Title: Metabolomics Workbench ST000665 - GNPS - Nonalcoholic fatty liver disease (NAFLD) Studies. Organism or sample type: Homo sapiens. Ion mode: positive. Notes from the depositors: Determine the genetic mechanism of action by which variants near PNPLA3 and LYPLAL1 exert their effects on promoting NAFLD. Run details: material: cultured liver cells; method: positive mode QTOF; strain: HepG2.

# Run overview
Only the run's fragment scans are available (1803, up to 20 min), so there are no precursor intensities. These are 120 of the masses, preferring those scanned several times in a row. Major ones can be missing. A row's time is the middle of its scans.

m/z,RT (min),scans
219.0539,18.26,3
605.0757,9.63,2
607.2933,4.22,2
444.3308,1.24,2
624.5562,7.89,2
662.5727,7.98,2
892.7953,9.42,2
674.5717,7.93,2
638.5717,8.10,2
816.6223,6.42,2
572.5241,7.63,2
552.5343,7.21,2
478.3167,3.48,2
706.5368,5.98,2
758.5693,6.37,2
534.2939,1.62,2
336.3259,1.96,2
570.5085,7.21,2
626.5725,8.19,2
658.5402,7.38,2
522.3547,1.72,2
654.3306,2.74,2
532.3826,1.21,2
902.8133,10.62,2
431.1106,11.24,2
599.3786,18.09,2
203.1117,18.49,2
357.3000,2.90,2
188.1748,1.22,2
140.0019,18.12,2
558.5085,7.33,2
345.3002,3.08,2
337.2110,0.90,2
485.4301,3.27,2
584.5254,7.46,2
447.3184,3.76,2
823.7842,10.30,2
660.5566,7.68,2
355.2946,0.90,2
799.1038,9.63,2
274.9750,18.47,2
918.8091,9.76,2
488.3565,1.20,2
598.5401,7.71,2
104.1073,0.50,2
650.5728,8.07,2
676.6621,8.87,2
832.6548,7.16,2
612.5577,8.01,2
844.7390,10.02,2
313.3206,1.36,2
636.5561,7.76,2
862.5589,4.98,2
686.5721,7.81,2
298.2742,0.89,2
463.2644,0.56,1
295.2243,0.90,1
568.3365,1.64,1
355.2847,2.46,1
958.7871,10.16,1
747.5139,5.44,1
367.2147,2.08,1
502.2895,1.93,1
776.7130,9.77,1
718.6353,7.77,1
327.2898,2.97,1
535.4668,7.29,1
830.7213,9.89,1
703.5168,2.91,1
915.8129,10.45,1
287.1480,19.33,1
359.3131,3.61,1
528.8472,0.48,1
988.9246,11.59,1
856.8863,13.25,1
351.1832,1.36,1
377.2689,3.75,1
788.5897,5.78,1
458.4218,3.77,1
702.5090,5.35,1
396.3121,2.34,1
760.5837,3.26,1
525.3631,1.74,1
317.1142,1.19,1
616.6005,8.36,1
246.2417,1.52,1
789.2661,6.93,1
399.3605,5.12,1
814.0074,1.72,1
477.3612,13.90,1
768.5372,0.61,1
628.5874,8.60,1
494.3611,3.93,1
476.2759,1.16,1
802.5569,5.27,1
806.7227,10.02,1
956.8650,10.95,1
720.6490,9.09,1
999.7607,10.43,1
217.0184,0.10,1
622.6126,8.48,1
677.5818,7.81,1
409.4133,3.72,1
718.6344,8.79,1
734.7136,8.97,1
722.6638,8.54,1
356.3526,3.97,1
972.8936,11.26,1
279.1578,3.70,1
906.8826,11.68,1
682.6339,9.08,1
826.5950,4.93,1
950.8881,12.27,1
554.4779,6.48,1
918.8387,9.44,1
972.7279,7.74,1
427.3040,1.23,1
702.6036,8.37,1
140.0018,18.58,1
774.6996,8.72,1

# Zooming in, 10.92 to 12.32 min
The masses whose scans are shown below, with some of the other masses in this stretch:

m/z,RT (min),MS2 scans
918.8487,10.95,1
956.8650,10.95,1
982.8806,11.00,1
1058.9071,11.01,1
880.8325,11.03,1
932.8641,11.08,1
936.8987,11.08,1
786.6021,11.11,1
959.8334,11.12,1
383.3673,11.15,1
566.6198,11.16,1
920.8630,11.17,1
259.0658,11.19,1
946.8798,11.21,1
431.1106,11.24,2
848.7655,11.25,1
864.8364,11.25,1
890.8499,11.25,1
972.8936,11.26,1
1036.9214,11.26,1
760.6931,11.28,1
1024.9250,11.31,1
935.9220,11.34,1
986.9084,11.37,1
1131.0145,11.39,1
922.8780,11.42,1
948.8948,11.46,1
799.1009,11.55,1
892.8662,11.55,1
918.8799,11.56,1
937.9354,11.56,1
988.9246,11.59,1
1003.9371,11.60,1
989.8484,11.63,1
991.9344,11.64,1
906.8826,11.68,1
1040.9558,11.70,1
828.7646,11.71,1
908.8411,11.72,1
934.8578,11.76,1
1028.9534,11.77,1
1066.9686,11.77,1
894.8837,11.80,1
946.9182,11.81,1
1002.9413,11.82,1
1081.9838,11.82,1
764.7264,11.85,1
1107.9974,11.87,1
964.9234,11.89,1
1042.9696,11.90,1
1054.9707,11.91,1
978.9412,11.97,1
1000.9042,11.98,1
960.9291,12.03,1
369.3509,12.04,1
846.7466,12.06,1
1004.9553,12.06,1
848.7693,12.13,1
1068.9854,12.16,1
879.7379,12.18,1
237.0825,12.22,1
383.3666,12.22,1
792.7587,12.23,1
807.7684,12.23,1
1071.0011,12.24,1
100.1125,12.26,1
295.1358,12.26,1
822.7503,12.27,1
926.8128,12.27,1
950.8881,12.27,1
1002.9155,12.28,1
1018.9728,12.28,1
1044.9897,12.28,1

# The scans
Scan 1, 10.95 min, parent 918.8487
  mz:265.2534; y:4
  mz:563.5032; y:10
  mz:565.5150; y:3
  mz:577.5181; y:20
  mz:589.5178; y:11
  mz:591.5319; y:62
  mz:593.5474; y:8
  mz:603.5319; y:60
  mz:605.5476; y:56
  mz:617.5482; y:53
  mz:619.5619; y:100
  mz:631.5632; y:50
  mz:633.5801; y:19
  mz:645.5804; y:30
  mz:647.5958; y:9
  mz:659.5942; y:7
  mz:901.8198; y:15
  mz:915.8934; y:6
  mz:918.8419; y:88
Level 3: TG 55:2 | C58H108O6 | [M+NH4]+.
Assigned peaks:
- 265.2534: C18H33O+
- 563.5032: C36H67O4+
- 577.5181: C37H69O4+
- 589.5178: C38H69O4+
- 591.5319: C38H71O4+
- 593.5474: C38H73O4+
- 603.5319: C39H71O4+
- 605.5476: C39H73O4+
- 617.5482: C40H73O4+
- 631.5632: C41H75O4+
- 633.5801: C41H77O4+
- 645.5804: C42H77O4+
- 647.5958: C42H79O4+
- 659.5942: C43H79O4+
- 901.8198: C58H109O6+ loss of NH3
- 918.8419: precursor

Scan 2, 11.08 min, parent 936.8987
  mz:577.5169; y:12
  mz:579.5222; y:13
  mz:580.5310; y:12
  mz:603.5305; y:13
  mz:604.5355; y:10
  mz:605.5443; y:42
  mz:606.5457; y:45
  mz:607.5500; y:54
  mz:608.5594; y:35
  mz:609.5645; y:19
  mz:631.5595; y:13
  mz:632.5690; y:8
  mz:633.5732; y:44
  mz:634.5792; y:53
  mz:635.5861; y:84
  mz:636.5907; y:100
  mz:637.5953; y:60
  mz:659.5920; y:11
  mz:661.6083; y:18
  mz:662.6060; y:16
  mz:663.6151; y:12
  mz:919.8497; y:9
Tentative composition C59H118NO6+. This spectrum alone may not be enough to confirm it.

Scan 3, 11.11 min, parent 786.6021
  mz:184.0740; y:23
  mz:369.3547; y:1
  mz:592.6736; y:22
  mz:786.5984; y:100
Tentative composition C44H85NO8P+. Likely class: Glycerophospholipids.
Assigned peaks:
- 184.0740: C5H15NO4P+
- 369.3547: C27H45+
- 786.5984: precursor

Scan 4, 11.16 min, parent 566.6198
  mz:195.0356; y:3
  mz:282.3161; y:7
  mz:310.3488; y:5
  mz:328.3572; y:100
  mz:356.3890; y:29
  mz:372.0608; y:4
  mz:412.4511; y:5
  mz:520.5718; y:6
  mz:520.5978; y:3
Candidate ion formulas, none certain: C38H80NO+, score 0.42. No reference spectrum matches.

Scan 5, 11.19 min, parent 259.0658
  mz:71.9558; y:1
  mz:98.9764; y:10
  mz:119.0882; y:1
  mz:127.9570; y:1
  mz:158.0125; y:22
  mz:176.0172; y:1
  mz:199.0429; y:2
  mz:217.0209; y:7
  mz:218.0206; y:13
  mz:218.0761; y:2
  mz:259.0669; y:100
Probably not a sample metabolite as such: iron adduct ion, FeC13H17NO+.

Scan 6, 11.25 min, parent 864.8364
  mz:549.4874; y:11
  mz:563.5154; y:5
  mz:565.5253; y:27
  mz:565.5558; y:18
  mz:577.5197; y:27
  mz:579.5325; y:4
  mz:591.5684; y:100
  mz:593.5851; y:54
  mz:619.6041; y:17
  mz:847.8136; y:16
Tentative composition C55H110NO5+.
Assigned peaks:
- 565.5558: C37H73O3+
- 579.5325: C37H71O4+
- 591.5684: C39H75O3+
- 593.5851: C39H77O3+
- 619.6041: C41H79O3+
- 847.8136: C55H107O5+ loss of NH3

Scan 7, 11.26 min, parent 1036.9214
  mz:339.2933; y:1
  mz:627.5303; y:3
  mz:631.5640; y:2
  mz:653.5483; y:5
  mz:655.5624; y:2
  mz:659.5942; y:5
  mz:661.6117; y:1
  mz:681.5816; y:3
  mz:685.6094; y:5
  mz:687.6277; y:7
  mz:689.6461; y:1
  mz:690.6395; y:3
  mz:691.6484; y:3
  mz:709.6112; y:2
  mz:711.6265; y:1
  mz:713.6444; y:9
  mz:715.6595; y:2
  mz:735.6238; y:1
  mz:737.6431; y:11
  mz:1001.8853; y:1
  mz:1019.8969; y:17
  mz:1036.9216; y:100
Tentative composition C67H122NO6+.
Assigned peaks:
- 631.5640: C41H75O4+
- 653.5483: C43H73O4+
- 655.5624: C43H75O4+
- 659.5942: C43H79O4+
- 661.6117: C43H81O4+
- 681.5816: C45H77O4+
- 685.6094: C45H81O4+
- 687.6277: C45H83O4+
- 689.6461: C45H85O4+
- 690.6395: C44H84NO4+
- 709.6112: C47H81O4+
- 711.6265: C47H83O4+
- 713.6444: C47H85O4+
- 715.6595: C47H87O4+
- 737.6431: C49H85O4+
- 1001.8853: C67H117O5+ loss of H2O + NH3
- 1019.8969: C67H119O6+ loss of NH3
- 1036.9216: precursor

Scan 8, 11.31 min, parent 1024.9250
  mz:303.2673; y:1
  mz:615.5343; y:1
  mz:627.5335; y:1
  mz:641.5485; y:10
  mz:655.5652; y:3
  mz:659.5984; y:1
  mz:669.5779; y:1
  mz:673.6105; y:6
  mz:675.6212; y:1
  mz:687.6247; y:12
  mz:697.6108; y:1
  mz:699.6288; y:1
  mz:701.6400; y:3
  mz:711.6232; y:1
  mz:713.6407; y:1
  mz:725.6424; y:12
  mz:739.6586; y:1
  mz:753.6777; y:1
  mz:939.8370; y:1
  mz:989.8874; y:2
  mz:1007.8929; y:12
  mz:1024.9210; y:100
Tentative composition C66H122NO6+.
Assigned peaks:
- 303.2673: C21H35O+
- 615.5343: C40H71O4+
- 627.5335: C41H71O4+
- 641.5485: C42H73O4+
- 655.5652: C43H75O4+
- 659.5984: C43H79O4+
- 669.5779: C44H77O4+
- 673.6105: C44H81O4+
- 687.6247: C45H83O4+
- 697.6108: C46H81O4+
- 699.6288: C46H83O4+
- 713.6407: C47H85O4+
- 725.6424: C48H85O4+
- 739.6586: C49H87O4+
- 753.6777: C50H89O4+
- 939.8370: C61H111O6+ loss of C5H11N
- 989.8874: C66H117O5+ loss of H2O + NH3
- 1024.9210: precursor

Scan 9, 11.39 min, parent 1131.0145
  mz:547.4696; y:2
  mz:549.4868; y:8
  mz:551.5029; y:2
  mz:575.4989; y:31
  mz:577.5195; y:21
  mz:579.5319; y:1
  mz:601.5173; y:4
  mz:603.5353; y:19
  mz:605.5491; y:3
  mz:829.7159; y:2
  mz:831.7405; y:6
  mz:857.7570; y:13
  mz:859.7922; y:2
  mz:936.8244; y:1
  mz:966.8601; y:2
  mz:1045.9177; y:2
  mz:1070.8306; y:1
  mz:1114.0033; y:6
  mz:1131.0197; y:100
C71H136NO8+; most likely C71H132O8 as [M+NH4]+. No structure assigned.

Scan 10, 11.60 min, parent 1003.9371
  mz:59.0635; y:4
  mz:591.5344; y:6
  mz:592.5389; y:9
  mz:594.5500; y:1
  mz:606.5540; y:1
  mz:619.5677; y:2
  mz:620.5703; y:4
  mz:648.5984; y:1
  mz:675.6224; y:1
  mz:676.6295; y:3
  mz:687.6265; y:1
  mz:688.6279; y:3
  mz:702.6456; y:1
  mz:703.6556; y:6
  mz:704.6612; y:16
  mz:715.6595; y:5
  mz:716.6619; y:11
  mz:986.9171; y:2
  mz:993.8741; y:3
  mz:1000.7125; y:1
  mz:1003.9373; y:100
Tentative composition C64H124NO6+. What was isolated is the M+1 isotope of that ion.

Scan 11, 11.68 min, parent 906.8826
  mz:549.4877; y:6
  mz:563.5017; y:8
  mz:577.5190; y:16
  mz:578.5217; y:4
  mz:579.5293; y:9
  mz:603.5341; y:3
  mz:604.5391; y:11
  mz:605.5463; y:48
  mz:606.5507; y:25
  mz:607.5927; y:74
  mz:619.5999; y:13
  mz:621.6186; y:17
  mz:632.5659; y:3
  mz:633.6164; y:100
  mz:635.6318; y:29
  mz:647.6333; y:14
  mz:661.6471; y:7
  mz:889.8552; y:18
Tentative composition C58H116NO5+.
Assigned peaks:
- 619.5999: C41H79O3+
- 621.6186: C41H81O3+
- 633.6164: C42H81O3+
- 635.6318: C42H83O3+
- 647.6333: C43H83O3+
- 661.6471: C44H85O3+
- 889.8552: C58H113O5+ loss of NH3

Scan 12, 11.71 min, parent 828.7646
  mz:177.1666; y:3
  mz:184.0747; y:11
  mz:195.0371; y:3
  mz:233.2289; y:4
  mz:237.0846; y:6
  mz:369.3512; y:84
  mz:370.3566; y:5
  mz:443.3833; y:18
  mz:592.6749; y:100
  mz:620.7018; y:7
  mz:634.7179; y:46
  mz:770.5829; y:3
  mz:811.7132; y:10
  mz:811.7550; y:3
Tentative composition C57H98NO2+. This scan alone may not settle the call.
Assigned peaks:
- 184.0747: C12H10NO+
- 369.3512: C27H45+
- 592.6749: C41H86N+

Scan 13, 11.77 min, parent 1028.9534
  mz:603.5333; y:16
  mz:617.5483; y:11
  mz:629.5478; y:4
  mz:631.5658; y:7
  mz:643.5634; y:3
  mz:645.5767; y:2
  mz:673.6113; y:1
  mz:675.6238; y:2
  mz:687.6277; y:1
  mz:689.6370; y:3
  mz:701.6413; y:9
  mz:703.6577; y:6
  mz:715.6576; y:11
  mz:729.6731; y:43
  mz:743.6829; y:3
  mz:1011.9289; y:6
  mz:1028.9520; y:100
C66H126NO6+; most likely C66H122O6 as [M+NH4]+. No structure assigned.
Assigned peaks:
- 603.5333: C39H71O4+
- 617.5483: C40H73O4+
- 629.5478: C41H73O4+
- 631.5658: C41H75O4+
- 643.5634: C42H75O4+
- 701.6413: C46H85O4+
- 703.6577: C46H87O4+
- 715.6576: C47H87O4+
- 729.6731: C48H89O4+
- 1011.9289: C66H123O6+ loss of NH3
- 1028.9520: precursor

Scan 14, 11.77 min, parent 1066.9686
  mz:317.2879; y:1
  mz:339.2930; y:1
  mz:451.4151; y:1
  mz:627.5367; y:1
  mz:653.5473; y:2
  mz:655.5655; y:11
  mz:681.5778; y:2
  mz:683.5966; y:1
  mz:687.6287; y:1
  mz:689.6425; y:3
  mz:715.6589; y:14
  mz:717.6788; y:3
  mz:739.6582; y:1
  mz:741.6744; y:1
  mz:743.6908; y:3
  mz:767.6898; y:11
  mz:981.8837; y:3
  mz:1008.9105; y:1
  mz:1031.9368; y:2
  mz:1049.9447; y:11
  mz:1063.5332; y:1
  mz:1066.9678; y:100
C69H128NO6+; most likely C69H124O6 as [M+NH4]+. No structure assigned.
Assigned peaks:
- 451.4151: C29H55O3+
- 627.5367: C41H71O4+
- 653.5473: C43H73O4+
- 655.5655: C43H75O4+
- 681.5778: C45H77O4+
- 683.5966: C45H79O4+
- 687.6287: C45H83O4+
- 689.6425: C45H85O4+
- 715.6589: C47H87O4+
- 717.6788: C47H89O4+
- 739.6582: C49H87O4+
- 741.6744: C49H89O4+
- 743.6908: C49H91O4+
- 767.6898: C51H91O4+
- 981.8837: C64H117O6+ loss of C5H11N
- 1031.9368: C69H123O5+ loss of H2O + NH3
- 1049.9447: C69H125O6+ loss of NH3
- 1066.9678: precursor

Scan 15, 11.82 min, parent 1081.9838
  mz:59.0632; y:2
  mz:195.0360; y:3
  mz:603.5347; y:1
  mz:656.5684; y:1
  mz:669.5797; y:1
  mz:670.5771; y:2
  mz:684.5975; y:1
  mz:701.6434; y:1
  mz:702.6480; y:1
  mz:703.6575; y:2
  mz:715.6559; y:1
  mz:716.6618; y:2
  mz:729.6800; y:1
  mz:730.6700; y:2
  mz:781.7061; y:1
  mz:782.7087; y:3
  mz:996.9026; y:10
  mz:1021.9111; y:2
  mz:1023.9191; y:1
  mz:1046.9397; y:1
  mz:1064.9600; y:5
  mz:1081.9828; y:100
Tentative composition C69H129N2O6+. Another ion of the same compound would help confirm this.
Assigned peaks:
- 670.5771: C43H76NO4+
- 684.5975: C44H78NO4+
- 729.6800: C48H89O4+
- 730.6700: C47H88NO4+
- 782.7087: C51H92NO4+
- 996.9026: C64H118NO6+ loss of C5H11N
- 1021.9111: C67H121O6+ loss of C2H8N2
- 1023.9191: C66H121NO6+•
- 1064.9600: C69H126NO6+ loss of NH3
- 1081.9828: precursor

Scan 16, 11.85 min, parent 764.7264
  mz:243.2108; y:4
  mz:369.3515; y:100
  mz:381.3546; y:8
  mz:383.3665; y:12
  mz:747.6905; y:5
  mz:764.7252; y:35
Tentative composition C52H94NO2+.
Assigned peaks:
- 369.3515: C27H45+
- 381.3546: C28H45+
- 383.3665: C28H47+
- 764.7252: precursor

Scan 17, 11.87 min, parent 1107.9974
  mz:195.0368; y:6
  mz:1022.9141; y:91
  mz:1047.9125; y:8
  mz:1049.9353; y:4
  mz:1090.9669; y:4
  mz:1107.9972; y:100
Tentative composition C71H131N2O6+. Another ion of the same compound would help confirm this.
Assigned peaks:
- 1022.9141: C66H120NO6+ loss of C5H11N
- 1107.9972: precursor

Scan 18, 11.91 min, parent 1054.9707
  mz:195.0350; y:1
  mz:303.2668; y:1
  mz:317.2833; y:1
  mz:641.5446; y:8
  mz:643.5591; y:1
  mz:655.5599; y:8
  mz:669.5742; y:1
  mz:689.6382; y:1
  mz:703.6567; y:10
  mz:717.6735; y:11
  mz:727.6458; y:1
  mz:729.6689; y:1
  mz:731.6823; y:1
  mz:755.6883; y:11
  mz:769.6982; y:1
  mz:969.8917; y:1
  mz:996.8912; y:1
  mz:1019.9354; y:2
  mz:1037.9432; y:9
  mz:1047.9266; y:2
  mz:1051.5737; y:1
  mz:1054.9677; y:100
C68H128NO6+; most likely C68H124O6 as [M+NH4]+. No structure assigned. Likely class: Glycerolipids.
Assigned peaks:
- 303.2668: C21H35O+
- 317.2833: C22H37O+
- 703.6567: C46H87O4+
- 717.6735: C47H89O4+
- 731.6823: C47H89NO4+•
- 755.6883: C50H91O4+
- 969.8917: C63H117O6+ loss of C5H11N
- 996.8912: C64H118NO6+ loss of C4H10
- 1019.9354: C68H123O5+ loss of H2O + NH3
- 1037.9432: C68H125O6+ loss of NH3
- 1054.9677: precursor

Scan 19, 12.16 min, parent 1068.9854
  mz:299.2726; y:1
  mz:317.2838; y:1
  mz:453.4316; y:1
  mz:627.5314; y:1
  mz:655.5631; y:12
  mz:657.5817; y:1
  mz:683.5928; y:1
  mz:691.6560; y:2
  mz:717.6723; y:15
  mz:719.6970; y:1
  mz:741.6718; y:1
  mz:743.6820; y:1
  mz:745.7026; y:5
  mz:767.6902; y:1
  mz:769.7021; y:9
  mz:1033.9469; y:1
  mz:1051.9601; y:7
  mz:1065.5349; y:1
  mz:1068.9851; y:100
C69H130NO6+; most likely C69H126O6 as [M+NH4]+. No structure assigned.
Assigned peaks:
- 317.2838: C22H37O+
- 453.4316: C29H57O3+
- 627.5314: C41H71O4+
- 655.5631: C43H75O4+
- 691.6560: C45H87O4+
- 717.6723: C47H89O4+
- 741.6718: C49H89O4+
- 745.7026: C49H93O4+
- 767.6902: C51H91O4+
- 1033.9469: C69H125O5+ loss of H2O + NH3
- 1051.9601: C69H127O6+ loss of NH3
- 1068.9851: precursor

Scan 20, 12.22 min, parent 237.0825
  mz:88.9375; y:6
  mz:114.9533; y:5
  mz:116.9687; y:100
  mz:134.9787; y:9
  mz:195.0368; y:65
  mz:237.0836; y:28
Likely inorganic or metal-containing ion.

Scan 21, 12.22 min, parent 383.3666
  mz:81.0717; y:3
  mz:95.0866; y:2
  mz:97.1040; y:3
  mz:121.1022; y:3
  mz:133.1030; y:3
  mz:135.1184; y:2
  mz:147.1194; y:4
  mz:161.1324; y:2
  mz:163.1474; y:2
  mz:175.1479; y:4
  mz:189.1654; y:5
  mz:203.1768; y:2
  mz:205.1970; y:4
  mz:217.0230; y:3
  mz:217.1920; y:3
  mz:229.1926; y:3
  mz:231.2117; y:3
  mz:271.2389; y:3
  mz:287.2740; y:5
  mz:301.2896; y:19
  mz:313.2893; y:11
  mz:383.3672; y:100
Candidate ion formulas, none certain: C28H47+, score 0.58. If C28H47+: fragments: 313.2893 C23H37+, 301.2896 C22H37+, 287.2740 C21H35+, 231.2117 C17H27+, 175.1479 C13H19+, 163.1474 C12H19+, 161.1324 C12H17+, 121.1022 C9H13+, 95.0866 C7H11+. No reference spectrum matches.

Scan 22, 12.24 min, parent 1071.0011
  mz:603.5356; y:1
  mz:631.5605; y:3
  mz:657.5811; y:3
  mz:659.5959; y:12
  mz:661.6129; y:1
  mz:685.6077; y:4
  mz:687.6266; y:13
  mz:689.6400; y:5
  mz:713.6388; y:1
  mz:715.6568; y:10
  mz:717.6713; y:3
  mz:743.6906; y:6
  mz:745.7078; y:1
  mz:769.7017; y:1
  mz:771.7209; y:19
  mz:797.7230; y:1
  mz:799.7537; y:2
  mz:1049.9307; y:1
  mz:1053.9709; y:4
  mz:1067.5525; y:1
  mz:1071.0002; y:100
Tentative composition C69H132NO6+.
Assigned peaks:
- 603.5356: C39H71O4+
- 657.5811: C43H77O4+
- 659.5959: C43H79O4+
- 661.6129: C43H81O4+
- 687.6266: C45H83O4+
- 715.6568: C47H87O4+
- 743.6906: C49H91O4+
- 771.7209: C51H95O4+
- 799.7537: C53H99O4+
- 1071.0002: precursor

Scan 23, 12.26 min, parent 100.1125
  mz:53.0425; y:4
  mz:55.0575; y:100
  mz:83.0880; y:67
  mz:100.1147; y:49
Composition C6H14N+; not identified further.

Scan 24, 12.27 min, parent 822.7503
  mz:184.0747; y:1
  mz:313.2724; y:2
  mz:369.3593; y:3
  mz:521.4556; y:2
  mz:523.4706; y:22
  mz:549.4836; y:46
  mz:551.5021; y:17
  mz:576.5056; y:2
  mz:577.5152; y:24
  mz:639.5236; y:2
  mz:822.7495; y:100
triacylglycerol; TG 48:1; C51H96O6; [M+NH4]+.
Assigned peaks:
- 521.4556: C33H61O4+
- 523.4706: C33H63O4+
- 551.5021: C35H67O4+
- 822.7495: precursor

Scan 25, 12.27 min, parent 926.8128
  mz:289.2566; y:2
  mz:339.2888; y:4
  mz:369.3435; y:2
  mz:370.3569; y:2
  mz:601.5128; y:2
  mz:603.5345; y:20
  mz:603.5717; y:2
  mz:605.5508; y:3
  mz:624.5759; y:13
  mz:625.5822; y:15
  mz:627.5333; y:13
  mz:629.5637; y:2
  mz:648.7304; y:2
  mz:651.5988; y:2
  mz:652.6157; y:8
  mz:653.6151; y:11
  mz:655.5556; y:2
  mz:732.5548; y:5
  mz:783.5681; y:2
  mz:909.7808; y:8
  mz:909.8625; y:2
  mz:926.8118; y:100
Tentative composition C57H109NNaO6+. Another ion of the same compound would help confirm this.

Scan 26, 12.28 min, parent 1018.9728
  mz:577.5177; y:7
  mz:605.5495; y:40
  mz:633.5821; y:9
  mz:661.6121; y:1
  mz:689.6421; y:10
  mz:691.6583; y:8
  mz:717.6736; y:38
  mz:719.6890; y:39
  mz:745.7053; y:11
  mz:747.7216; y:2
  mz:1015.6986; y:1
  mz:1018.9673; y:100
Level 3: TG 62:1 | C65H124O6 | [M+NH4]+. Only the total of carbons and double bonds is known.
Assigned peaks:
- 577.5177: C37H69O4+
- 605.5495: C39H73O4+
- 633.5821: C41H77O4+
- 689.6421: C45H85O4+
- 691.6583: C45H87O4+
- 717.6736: C47H89O4+
- 719.6890: C47H91O4+
- 745.7053: C49H93O4+
- 747.7216: C49H95O4+
- 1018.9673: precursor

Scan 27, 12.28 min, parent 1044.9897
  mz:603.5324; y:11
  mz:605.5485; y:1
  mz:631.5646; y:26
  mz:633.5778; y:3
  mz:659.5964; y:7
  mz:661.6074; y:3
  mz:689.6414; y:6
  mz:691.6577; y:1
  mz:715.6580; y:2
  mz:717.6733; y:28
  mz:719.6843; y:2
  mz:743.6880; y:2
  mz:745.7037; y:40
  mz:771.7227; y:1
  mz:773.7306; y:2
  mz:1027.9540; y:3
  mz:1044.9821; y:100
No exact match. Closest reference: TG 60:1 ([M+NH4]+ 990.9423), shifted by +54.0470 (+C4H6). 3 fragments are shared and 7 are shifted. That gives C67H126O6 ([M+NH4]+). The formula is firmer than the structure.
Assigned peaks:
- 603.5324: C39H71O4+
- 605.5485: C39H73O4+
- 631.5646: C41H75O4+
- 659.5964: C43H79O4+
- 689.6414: C45H85O4+
- 691.6577: C45H87O4+
- 715.6580: C47H87O4+
- 717.6733: C47H89O4+
- 745.7037: C49H93O4+
- 1044.9821: precursor

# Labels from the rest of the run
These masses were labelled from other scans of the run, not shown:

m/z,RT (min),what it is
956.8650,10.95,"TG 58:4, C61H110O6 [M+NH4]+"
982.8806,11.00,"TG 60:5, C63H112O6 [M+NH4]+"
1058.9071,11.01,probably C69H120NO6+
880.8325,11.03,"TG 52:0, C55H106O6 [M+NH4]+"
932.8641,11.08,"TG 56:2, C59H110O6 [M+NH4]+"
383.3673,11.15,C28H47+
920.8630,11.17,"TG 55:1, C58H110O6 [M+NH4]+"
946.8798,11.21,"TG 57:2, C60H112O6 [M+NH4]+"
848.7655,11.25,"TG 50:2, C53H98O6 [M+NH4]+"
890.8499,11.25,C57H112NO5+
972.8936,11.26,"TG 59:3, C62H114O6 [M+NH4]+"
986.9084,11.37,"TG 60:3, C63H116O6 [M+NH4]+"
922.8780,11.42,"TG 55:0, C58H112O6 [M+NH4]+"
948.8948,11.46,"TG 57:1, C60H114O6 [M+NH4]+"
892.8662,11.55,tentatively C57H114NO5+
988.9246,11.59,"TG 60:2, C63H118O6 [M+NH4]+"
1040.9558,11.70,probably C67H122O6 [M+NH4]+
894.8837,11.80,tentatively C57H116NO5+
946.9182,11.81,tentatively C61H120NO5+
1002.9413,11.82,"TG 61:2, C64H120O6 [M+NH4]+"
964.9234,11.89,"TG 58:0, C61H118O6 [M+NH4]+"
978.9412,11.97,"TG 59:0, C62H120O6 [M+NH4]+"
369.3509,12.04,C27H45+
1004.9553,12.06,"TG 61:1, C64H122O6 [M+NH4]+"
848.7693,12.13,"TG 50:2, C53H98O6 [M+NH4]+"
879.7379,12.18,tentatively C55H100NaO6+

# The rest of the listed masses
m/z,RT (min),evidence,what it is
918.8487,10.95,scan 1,"TG 55:2, C58H108O6 [M+NH4]+"
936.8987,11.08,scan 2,tentatively C59H118NO6+
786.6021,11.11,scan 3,tentatively C44H85NO8P+
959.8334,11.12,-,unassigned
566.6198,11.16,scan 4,unassigned
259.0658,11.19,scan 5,probably an iron adduct ion
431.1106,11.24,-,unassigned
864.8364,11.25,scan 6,tentatively C55H110NO5+
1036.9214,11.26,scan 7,tentatively C67H122NO6+
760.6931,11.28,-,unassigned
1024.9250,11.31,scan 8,tentatively C66H122NO6+
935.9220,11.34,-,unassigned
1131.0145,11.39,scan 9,probably C71H132O8 [M+NH4]+
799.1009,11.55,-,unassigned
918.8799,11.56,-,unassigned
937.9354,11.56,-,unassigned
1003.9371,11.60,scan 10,perhaps an isotope peak of C64H124NO6+
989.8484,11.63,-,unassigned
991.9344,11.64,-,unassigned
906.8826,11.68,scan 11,tentatively C58H116NO5+
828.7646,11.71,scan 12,tentatively C57H98NO2+
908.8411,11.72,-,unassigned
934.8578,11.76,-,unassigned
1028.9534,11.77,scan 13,probably C66H122O6 [M+NH4]+
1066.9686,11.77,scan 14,probably C69H124O6 [M+NH4]+
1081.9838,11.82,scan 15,tentatively C69H129N2O6+
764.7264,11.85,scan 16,tentatively C52H94NO2+
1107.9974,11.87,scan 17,tentatively C71H131N2O6+
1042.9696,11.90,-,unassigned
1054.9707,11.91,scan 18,probably C68H124O6 [M+NH4]+
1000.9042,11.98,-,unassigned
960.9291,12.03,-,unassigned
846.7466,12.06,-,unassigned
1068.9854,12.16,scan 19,probably C69H126O6 [M+NH4]+
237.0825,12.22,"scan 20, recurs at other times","probably an inorganic or metal-containing ion (perhaps background, or a peak's tail)"
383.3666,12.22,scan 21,unassigned
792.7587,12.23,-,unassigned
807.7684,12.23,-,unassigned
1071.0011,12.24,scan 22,tentatively C69H132NO6+
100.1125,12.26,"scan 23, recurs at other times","probably C6H14N+ (perhaps background, or a peak's tail)"
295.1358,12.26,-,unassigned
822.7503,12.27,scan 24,"TG 48:1, C51H96O6 [M+NH4]+"
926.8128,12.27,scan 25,tentatively C57H109NNaO6+
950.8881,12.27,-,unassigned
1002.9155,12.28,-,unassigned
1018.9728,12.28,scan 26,"TG 62:1, C65H124O6 [M+NH4]+"
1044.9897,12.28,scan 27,probably C67H126O6 [M+NH4]+